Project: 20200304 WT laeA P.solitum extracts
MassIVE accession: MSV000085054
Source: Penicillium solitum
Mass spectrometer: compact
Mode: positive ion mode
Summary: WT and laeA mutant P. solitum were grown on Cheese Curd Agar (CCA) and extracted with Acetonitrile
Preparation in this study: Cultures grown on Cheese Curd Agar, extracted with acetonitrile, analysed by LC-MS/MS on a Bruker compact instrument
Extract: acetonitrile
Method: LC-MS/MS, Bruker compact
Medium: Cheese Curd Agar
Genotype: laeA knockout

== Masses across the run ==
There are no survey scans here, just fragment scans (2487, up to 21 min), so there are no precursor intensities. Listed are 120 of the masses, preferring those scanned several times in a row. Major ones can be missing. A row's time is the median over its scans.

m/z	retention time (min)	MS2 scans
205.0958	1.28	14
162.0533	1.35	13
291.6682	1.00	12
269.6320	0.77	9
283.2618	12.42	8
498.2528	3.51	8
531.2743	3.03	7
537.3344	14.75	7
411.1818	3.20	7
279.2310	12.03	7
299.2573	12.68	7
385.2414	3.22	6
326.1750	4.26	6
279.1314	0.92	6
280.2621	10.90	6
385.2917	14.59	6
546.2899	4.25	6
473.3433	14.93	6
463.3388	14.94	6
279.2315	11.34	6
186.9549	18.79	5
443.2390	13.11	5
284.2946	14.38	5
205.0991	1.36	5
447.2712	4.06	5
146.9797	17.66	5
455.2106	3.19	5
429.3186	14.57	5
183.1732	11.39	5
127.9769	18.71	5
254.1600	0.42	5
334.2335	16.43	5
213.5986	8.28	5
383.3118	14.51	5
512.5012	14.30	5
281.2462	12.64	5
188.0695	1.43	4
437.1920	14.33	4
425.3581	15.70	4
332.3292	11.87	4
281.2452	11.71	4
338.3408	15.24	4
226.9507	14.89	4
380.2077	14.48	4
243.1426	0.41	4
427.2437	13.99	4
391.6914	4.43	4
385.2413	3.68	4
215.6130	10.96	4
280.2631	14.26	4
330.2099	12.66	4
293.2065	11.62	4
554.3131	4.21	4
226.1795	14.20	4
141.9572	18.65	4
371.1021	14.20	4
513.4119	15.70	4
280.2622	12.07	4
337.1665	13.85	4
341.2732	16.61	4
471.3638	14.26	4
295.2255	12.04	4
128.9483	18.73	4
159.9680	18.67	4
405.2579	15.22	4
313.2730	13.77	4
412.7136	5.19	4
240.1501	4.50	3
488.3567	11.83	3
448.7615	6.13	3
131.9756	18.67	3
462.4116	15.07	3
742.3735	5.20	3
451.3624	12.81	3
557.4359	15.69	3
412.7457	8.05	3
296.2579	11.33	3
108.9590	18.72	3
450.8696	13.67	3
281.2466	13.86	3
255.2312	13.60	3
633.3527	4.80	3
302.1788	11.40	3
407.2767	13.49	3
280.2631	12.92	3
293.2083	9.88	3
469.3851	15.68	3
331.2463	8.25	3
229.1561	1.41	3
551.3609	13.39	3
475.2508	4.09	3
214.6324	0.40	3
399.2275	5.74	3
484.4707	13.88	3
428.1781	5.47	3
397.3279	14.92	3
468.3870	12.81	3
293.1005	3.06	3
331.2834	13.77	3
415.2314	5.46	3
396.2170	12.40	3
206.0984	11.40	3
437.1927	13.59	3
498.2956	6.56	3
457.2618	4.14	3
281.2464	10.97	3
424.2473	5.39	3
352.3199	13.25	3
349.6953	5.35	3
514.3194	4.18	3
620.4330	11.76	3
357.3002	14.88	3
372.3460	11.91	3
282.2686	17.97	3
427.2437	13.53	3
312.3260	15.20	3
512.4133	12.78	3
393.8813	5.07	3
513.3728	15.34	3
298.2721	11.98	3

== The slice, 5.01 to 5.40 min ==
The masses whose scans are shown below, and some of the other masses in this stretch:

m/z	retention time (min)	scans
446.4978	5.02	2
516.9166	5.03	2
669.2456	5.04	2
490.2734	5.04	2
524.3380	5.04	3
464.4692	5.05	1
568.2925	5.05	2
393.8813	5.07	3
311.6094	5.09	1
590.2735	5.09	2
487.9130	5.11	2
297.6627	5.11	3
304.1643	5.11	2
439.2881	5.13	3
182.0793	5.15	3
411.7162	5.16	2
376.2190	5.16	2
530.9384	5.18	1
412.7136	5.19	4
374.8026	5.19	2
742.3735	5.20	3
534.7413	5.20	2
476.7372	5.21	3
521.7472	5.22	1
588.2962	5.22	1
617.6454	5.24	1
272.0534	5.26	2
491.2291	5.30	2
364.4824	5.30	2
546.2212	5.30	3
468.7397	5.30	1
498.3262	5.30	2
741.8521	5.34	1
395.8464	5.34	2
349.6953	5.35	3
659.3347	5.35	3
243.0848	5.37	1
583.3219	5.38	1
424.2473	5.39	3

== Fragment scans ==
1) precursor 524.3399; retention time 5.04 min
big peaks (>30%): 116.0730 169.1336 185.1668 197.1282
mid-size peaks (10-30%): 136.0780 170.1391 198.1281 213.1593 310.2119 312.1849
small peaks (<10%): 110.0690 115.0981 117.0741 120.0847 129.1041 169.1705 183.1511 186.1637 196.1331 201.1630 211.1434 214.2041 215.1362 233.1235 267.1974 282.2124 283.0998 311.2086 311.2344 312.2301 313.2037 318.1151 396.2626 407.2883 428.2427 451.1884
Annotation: [M+H]+ of C26H45N5O6; a weak lead is CC(C)CC(NC(=O)C(N)C(C)C)C(=O)N1CCCC1C(=O)NC(C(=O)N1CCCC1C(=O)O)C(C)C or something close to it. Class: Polypeptides. A better scan would help confirm this.
Peaks:
- 129.1041: C6H13N2O+
- 169.1336: C9H17N2O+
- 185.1668: C10H21N2O+
- 197.1282: C10H17N2O2+
- 198.1281: C14H16N+
- 211.1434: C11H19N2O2+
- 213.1593: C11H21N2O2+
- 282.2124: C10H28N5O4+
- 312.1849: C10H26N5O6+
Structure candidates for C26H45N5O6 [M+H]+, most likely first:
- CC(C)CC(NC(=O)C(N)C(C)C)C(=O)N1CCCC1C(=O)NC(C(=O)N1CCCC1C(=O)O)C(C)C 36%
- CCC(C)C(NC(=O)C(N)C(C)C)C(=O)N1CCCC1C(=O)NC(C(=O)N1CCCC1C(=O)O)C(C)C (in silico) 4%
- other 60%

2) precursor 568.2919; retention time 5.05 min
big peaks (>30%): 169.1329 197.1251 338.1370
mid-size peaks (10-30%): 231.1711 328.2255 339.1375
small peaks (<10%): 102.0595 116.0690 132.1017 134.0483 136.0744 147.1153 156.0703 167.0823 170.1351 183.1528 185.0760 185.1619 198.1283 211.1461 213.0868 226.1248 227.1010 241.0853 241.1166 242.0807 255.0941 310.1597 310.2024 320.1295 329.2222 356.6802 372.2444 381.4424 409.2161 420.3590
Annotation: Ion C26H42N5O9+, likely [M+H]+ of C26H41N5O9; structure open. Class: Polypeptides.
Peaks:
- 132.1017: C6H14NO2+
- 169.1329: C9H17N2O+
- 197.1251: C5H17N4O4+
- 213.0868: C9H13N2O4+
- 226.1248: C15H16NO+
- 231.1711: C11H23N2O3+
- 241.0853: C15H13O3+
- 242.0807: C14H12NO3+
- 338.1370: C15H20N3O6+
Structure candidates for C26H41N5O9 [M+H]+, most likely first:
- CC(C)CC(NC(=O)C(NC(=O)C1CCCN1C(=O)C(CCC(=O)O)NC(=O)C1CCC(=O)N1)C(C)C)C(=O)O (in silico) 8%
- CCC(C)C(NC(=O)C(NC(=O)C1CCCN1C(=O)C(CCC(=O)O)NC(=O)C1CCC(=O)N1)C(C)C)C(=O)O (in silico) 3%
- other 89%

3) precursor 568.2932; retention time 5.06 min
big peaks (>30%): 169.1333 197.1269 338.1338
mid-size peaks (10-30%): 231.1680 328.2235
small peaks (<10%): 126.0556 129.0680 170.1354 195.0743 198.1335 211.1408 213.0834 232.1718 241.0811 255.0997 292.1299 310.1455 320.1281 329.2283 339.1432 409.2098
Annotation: Ion C26H42N5O9+, likely [M+H]+ of C26H41N5O9; structure open. Class: Polypeptides.
Peaks:
- 169.1333: C9H17N2O+
- 213.0834: C4H13N4O6+
- 231.1680: C11H23N2O3+
- 241.0811: C10H13N2O5+
- 310.1455: C19H20NO3+
Structure candidates for C26H41N5O9 [M+H]+, most likely first:
- CC(C)CC(NC(=O)C(NC(=O)C1CCCN1C(=O)C(CCC(=O)O)NC(=O)C1CCC(=O)N1)C(C)C)C(=O)O (in silico) 8%
- CCC(C)C(NC(=O)C(NC(=O)C1CCCN1C(=O)C(CCC(=O)O)NC(=O)C1CCC(=O)N1)C(C)C)C(=O)O (in silico) 3%
- other 89%

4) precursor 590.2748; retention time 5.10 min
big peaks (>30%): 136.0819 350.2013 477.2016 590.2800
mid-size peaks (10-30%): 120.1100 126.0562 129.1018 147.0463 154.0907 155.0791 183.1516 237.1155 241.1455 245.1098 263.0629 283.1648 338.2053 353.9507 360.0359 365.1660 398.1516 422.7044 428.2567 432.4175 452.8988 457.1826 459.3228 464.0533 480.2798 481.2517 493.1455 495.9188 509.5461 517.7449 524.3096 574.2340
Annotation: Elutes with scan 2, and the two masses fit one molecule, C26H41N5O9, as [M+H]+ there and [M+Na]+ here. So this ion is probably C26H41N5NaO9+.
Peaks:
- 126.0562: C6H8NO2+
- 129.1018: C6H13N2O+
- 237.1155: C14H13N4+
- 360.0359: C14H11NNaO9+
- 590.2800: C26H41N5NaO9+ precursor

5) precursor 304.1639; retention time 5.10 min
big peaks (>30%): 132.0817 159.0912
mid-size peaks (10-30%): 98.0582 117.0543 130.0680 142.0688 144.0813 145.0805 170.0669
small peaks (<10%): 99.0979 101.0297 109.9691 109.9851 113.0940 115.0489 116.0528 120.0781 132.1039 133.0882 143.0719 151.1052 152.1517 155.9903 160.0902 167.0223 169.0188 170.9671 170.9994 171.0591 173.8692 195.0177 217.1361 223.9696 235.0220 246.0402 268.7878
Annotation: [M+H]+ of C16H21N3O3; a weak lead is tryptophylvaline, CC(C)C(NC(=O)C(N)Cc1c[nH]c2ccccc12)C(=O)O or something close to it. Class: Carboxylic acids and derivatives. A better scan would help confirm this.
Peaks:
- 98.0582: C5H8NO+
- 115.0489: C4H7N2O2+
- 117.0543: C5H9O3+
- 132.0817: C9H10N+
- 143.0719: C7H11O3+
- 144.0813: C10H10N+
- 159.0912: C10H11N2+
- 217.1361: C13H17N2O+ (loss of C3H5NO2)

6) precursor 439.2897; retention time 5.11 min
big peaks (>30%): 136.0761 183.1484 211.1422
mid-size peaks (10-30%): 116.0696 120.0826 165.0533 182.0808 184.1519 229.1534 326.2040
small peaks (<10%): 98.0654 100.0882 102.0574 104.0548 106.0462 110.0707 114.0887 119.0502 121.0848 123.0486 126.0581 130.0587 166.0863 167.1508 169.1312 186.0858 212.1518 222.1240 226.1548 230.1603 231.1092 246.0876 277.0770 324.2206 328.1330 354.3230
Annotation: Ion C22H39N4O5+, likely [M+H]+ of C22H38N4O5; structure open. A better scan would help confirm this.
Peaks:
- 116.0696: C5H10NO2+
- 120.0826: C8H10N+
- 136.0761: C8H10NO+
- 166.0863: C9H12NO2+
- 182.0808: C9H12NO3+
- 183.1484: C10H19N2O+
- 186.0858: C7H12N3O3+
- 226.1548: C11H20N3O2+
- 229.1534: C11H21N2O3+
- 231.1092: C8H15N4O4+
- 326.2040: C16H28N3O4+

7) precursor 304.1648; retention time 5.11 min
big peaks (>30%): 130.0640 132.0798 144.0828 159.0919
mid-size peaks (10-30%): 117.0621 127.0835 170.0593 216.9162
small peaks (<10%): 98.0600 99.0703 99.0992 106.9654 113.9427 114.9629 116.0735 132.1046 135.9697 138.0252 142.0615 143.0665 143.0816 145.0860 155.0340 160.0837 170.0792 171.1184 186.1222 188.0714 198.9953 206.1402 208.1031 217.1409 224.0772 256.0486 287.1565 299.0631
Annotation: Ion formula probably C16H22N3O3+.
Peaks:
- 98.0600: C5H8NO+
- 130.0640: C9H8N+
- 132.0798: C9H10N+
- 142.0615: C5H8N3O2+
- 143.0816: C6H11N2O2+
- 159.0919: C10H11N2+
- 170.0593: C11H8NO+
- 171.1184: C13H15+
- 186.1222: C8H16N3O2+
- 188.0714: C11H10NO2+
Structure candidates for C16H21N3O3 [M+H]+, most likely first:
- tryptophylvaline, CC(C)C(NC(=O)C(N)Cc1c[nH]c2ccccc12)C(=O)O 29%
- CCCC(NC(=O)C(N)Cc1c[nH]c2ccccc12)C(=O)O (in silico) 4%
- other 67%

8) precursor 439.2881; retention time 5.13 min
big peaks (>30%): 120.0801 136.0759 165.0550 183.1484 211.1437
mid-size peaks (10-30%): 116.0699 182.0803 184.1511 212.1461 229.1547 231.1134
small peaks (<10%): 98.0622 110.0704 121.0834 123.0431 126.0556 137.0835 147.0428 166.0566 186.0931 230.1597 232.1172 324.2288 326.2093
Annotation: Ion C22H39N4O5+, likely [M+H]+ of C22H38N4O5; structure open.
Peaks:
- 116.0699: C5H10NO2+
- 120.0801: C8H10N+
- 123.0431: C7H7O2+
- 126.0556: C6H8NO2+
- 136.0759: C8H10NO+
- 165.0550: C9H9O3+
- 182.0803: C9H12NO3+
- 183.1484: C10H19N2O+
- 186.0931: C12H12NO+
- 211.1437: C11H19N2O2+
- 229.1547: C11H21N2O3+
- 231.1134: C13H15N2O2+

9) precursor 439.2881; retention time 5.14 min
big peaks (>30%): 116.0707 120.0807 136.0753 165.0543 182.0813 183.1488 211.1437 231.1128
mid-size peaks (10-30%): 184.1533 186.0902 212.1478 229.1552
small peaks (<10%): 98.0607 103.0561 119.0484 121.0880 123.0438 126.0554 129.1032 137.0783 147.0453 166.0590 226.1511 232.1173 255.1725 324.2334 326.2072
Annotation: Ion C22H39N4O5+, likely [M+H]+ of C22H38N4O5; structure open.
Peaks:
- 116.0707: C5H10NO2+
- 119.0484: C8H7O+
- 120.0807: C8H10N+
- 123.0438: C7H7O2+
- 126.0554: C6H8NO2+
- 136.0753: C8H10NO+
- 147.0453: C9H7O2+
- 165.0543: C9H9O3+
- 182.0813: C9H12NO3+
- 183.1488: C10H19N2O+
- 186.0902: C12H12NO+
- 211.1437: C11H19N2O2+
- 229.1552: C11H21N2O3+
- 231.1128: C13H15N2O2+
- 326.2072: C16H28N3O4+

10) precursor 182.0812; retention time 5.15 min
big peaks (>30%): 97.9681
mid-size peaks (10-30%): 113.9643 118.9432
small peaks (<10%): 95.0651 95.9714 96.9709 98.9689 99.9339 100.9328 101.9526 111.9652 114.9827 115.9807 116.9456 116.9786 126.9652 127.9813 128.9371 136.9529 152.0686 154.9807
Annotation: Reads as inorganic or metal-containing ion. A better scan would help confirm this.

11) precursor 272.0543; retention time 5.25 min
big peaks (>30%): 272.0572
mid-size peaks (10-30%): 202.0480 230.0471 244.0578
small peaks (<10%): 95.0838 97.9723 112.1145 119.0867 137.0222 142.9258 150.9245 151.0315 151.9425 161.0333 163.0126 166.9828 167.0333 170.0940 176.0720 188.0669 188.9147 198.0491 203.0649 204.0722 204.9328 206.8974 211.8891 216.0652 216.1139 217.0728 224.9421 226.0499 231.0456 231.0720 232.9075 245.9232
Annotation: Ion formula probably C14H10NO5+.

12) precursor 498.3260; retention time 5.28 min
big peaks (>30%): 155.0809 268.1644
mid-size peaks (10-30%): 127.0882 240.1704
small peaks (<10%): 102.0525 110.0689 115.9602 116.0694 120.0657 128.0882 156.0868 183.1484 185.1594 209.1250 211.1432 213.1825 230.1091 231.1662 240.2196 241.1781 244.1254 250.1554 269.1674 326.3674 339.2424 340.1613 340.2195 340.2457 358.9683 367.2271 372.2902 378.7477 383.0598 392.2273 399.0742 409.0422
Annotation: Ion C24H44N5O6+, likely [M+H]+ of C24H43N5O6; structure open. Class: Polypeptides.
Peaks:
- 127.0882: C6H11N2O+
- 155.0809: C7H11N2O2+
- 183.1484: C10H19N2O+
- 211.1432: C11H19N2O2+
- 240.1704: C12H22N3O2+
- 240.2196: C12H26N5+
- 241.1781: C14H25O3+
- 250.1554: C13H20N3O2+

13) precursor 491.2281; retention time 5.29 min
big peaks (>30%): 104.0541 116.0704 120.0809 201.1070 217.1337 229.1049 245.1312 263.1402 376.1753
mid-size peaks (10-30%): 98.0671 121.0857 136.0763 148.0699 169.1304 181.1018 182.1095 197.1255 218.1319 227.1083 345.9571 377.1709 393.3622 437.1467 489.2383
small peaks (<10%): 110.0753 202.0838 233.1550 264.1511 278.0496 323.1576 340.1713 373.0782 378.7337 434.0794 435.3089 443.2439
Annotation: Ion formula probably C24H35N4O5S+.
Peaks:
- 104.0541: C4H10NS+
- 116.0704: C5H10NO2+
- 120.0809: C8H10N+
- 136.0763: C8H10NO+
- 148.0699: C4H10N3O3+
- 197.1255: C5H17N4O4+
- 201.1070: C9H17N2OS+
- 217.1337: C13H17N2O+
- 218.1319: C9H20N3OS+
- 278.0496: C13H12NO4S+
- 377.1709: C23H25N2OS+
Structure candidates for C24H34N4O5S [M+H]+, most likely first:
- CSCCC(N)C(=O)N1CCCC1C(=O)NC(Cc1ccccc1)C(=O)N1CCCC1C(=O)O (in silico) 10%
- other 90%

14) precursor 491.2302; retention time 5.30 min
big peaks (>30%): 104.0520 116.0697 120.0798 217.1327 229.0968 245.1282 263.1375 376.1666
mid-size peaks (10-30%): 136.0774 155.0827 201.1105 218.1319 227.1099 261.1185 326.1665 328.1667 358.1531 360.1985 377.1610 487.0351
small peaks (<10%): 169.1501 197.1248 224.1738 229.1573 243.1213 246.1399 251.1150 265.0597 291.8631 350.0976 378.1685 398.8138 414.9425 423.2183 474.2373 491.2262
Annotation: Ion formula probably C24H35N4O5S+.
Peaks:
- 104.0520: C4H10NS+
- 116.0697: C5H10NO2+
- 120.0798: C8H10N+
- 155.0827: C7H11N2O2+
- 197.1248: C5H17N4O4+
- 217.1327: C13H17N2O+
- 218.1319: C9H20N3OS+
- 224.1738: C12H22N3O+
- 227.1099: C12H19O2S+
- 245.1282: C14H17N2O2+
- 358.1531: C22H20N3O2+
Structure candidates for C24H34N4O5S [M+H]+, most likely first:
- CSCCC(N)C(=O)N1CCCC1C(=O)NC(Cc1ccccc1)C(=O)N1CCCC1C(=O)O (in silico) 11%
- other 89%

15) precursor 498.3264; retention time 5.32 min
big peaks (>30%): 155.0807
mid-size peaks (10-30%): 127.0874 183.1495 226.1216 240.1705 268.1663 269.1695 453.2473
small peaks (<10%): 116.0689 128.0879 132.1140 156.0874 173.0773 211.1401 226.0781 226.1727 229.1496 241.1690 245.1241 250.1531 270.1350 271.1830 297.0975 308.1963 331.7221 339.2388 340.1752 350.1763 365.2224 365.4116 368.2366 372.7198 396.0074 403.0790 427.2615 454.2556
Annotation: Ion C24H44N5O6+, likely [M+H]+ of C24H43N5O6; structure open. Class: Polypeptides.
Peaks:
- 127.0874: C6H11N2O+
- 155.0807: C7H11N2O2+
- 156.0874: C5H10N5O+
- 183.1495: C10H19N2O+
- 211.1401: C6H19N4O4+
- 226.1216: C15H16NO+
- 240.1705: C12H22N3O2+
- 241.1690: C16H21N2+
- 245.1241: C9H17N4O4+
- 268.1663: C13H22N3O3+
- 269.1695: C10H25N2O6+
- 339.2388: C17H31N4O3+
- 340.1752: C17H26NO6+
- 368.2366: C22H30N3O2+

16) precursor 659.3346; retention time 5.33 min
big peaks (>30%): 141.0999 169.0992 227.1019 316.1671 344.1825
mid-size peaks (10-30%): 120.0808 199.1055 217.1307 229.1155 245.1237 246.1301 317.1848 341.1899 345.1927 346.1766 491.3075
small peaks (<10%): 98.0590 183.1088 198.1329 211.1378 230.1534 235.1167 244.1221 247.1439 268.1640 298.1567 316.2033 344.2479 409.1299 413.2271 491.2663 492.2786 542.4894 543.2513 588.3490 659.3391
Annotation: Ion C32H47N6O9+, likely [M+H]+ of C32H46N6O9; structure open. Class: Carboxylic acids and derivatives. A better scan would help confirm this.
Peaks:
- 98.0590: C5H8NO+
- 120.0808: C8H10N+
- 169.0992: C8H13N2O2+
- 183.1088: C4H15N4O4+
- 198.1329: C8H16N5O+
- 211.1378: C6H19N4O4+
- 217.1307: C8H17N4O3+
- 229.1155: C5H17N4O6+
- 230.1534: C15H20NO+
- 244.1221: C12H14N5O+
- 245.1237: C9H17N4O4+
- 246.1301: C18H16N+
- 247.1439: C14H19N2O2+
- 344.2479: C19H30N5O+
- 409.1299: C23H21O7+
- 659.3391: C32H47N6O9+ precursor
Structure candidates for C32H46N6O9 [M+H]+, most likely first:
- CC(N)C(=O)N1CCCC1C(=O)NC(Cc1ccccc1)C(=O)N1CCCC1C(=O)NC(CCC(=O)O)C(=O)NC(C(=O)O)C(C)C (in silico) 21%
- other 79%

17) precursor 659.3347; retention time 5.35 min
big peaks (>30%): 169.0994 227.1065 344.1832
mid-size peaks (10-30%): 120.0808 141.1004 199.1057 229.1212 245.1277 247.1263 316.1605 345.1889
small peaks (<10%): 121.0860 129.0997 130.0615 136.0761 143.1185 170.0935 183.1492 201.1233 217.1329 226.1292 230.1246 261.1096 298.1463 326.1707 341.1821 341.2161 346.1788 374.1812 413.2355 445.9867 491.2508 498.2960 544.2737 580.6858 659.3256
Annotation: Ion C32H47N6O9+, likely [M+H]+ of C32H46N6O9; structure open. Class: Carboxylic acids and derivatives.
Peaks:
- 120.0808: C8H10N+
- 130.0615: C4H8N3O2+
- 136.0761: C8H10NO+
- 143.1185: C7H15N2O+
- 169.0994: C13H13+
- 217.1329: C13H17N2O+
- 245.1277: C14H17N2O2+
- 247.1263: C10H19N2O5+
- 544.2737: C27H38N5O7+
Structure candidates for C32H46N6O9 [M+H]+, most likely first:
- CC(N)C(=O)N1CCCC1C(=O)NC(Cc1ccccc1)C(=O)N1CCCC1C(=O)NC(CCC(=O)O)C(=O)NC(C(=O)O)C(C)C (in silico) 23%
- other 77%

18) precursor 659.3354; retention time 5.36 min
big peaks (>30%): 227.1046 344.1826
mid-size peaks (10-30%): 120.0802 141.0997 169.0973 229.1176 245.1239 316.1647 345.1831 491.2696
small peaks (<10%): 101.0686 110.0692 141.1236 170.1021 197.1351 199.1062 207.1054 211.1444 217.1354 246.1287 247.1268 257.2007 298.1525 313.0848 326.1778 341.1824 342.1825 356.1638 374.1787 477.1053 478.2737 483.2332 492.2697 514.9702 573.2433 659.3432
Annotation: Ion C32H47N6O9+, likely [M+H]+ of C32H46N6O9; structure open. Class: Carboxylic acids and derivatives.
Peaks:
- 120.0802: C8H10N+
- 169.0973: C8H13N2O2+
- 217.1354: C13H17N2O+
- 245.1239: C9H17N4O4+
- 247.1268: C10H19N2O5+
- 659.3432: C32H47N6O9+ precursor
Structure candidates for C32H46N6O9 [M+H]+, most likely first:
- CC(N)C(=O)N1CCCC1C(=O)NC(Cc1ccccc1)C(=O)N1CCCC1C(=O)NC(CCC(=O)O)C(=O)NC(C(=O)O)C(C)C (in silico) 23%
- other 77%

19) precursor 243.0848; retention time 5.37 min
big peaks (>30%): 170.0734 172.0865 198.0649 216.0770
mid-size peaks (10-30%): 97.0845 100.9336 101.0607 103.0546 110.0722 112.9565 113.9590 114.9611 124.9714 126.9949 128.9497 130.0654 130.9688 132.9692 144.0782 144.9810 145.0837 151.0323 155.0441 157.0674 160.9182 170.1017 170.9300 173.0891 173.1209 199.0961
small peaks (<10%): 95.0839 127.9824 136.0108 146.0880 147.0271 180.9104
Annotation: [M+H]+ of C12H10N4O2; best candidate, uncertain: lumichrome, Cc1cc2nc3[nH]c(=O)[nH]c(=O)c3nc2cc1C.

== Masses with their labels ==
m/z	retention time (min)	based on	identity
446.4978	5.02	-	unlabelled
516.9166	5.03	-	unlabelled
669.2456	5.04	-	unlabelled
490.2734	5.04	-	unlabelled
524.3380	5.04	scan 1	tentatively CC(C)CC(NC(=O)C(N)C(C)C)C(=O)N1CCCC1C(=O)NC(C(=O)N1CCCC1C(=O)O)C(C)C or an isomer, C26H45N5O6 [M+H]+
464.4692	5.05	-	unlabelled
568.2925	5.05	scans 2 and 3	probably C26H41N5O9 [M+H]+
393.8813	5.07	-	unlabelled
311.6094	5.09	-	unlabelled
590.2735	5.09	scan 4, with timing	probably [M+Na]+ of the molecule that gives 568.2925 (C26H41N5O9)
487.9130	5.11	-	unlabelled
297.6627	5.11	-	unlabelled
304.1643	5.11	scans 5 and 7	tentatively tryptophylvaline or an isomer, C16H21N3O3 [M+H]+
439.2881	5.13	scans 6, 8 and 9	probably C22H38N4O5 [M+H]+
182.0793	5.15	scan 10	probably an inorganic or metal-containing ion
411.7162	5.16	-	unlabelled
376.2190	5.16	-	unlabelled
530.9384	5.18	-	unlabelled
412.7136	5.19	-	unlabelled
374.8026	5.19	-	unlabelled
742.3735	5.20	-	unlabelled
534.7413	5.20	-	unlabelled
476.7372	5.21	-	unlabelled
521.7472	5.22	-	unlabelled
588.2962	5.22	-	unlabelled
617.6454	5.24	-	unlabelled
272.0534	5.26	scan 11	tentatively C14H10NO5+
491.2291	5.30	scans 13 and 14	tentatively C24H35N4O5S+
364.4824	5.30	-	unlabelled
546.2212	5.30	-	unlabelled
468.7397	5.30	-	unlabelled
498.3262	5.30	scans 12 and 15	probably C24H43N5O6 [M+H]+
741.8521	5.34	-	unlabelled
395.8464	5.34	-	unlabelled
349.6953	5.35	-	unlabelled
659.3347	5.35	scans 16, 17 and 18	probably C32H46N6O9 [M+H]+
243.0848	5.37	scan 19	tentatively lumichrome, C12H10N4O2 [M+H]+
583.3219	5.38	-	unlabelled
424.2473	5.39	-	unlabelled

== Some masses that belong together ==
- At 5.05 min, 2 masses probably come from one molecule, C26H41N5O9: 568.2925 [M+H]+ and 590.2735 [M+Na]+.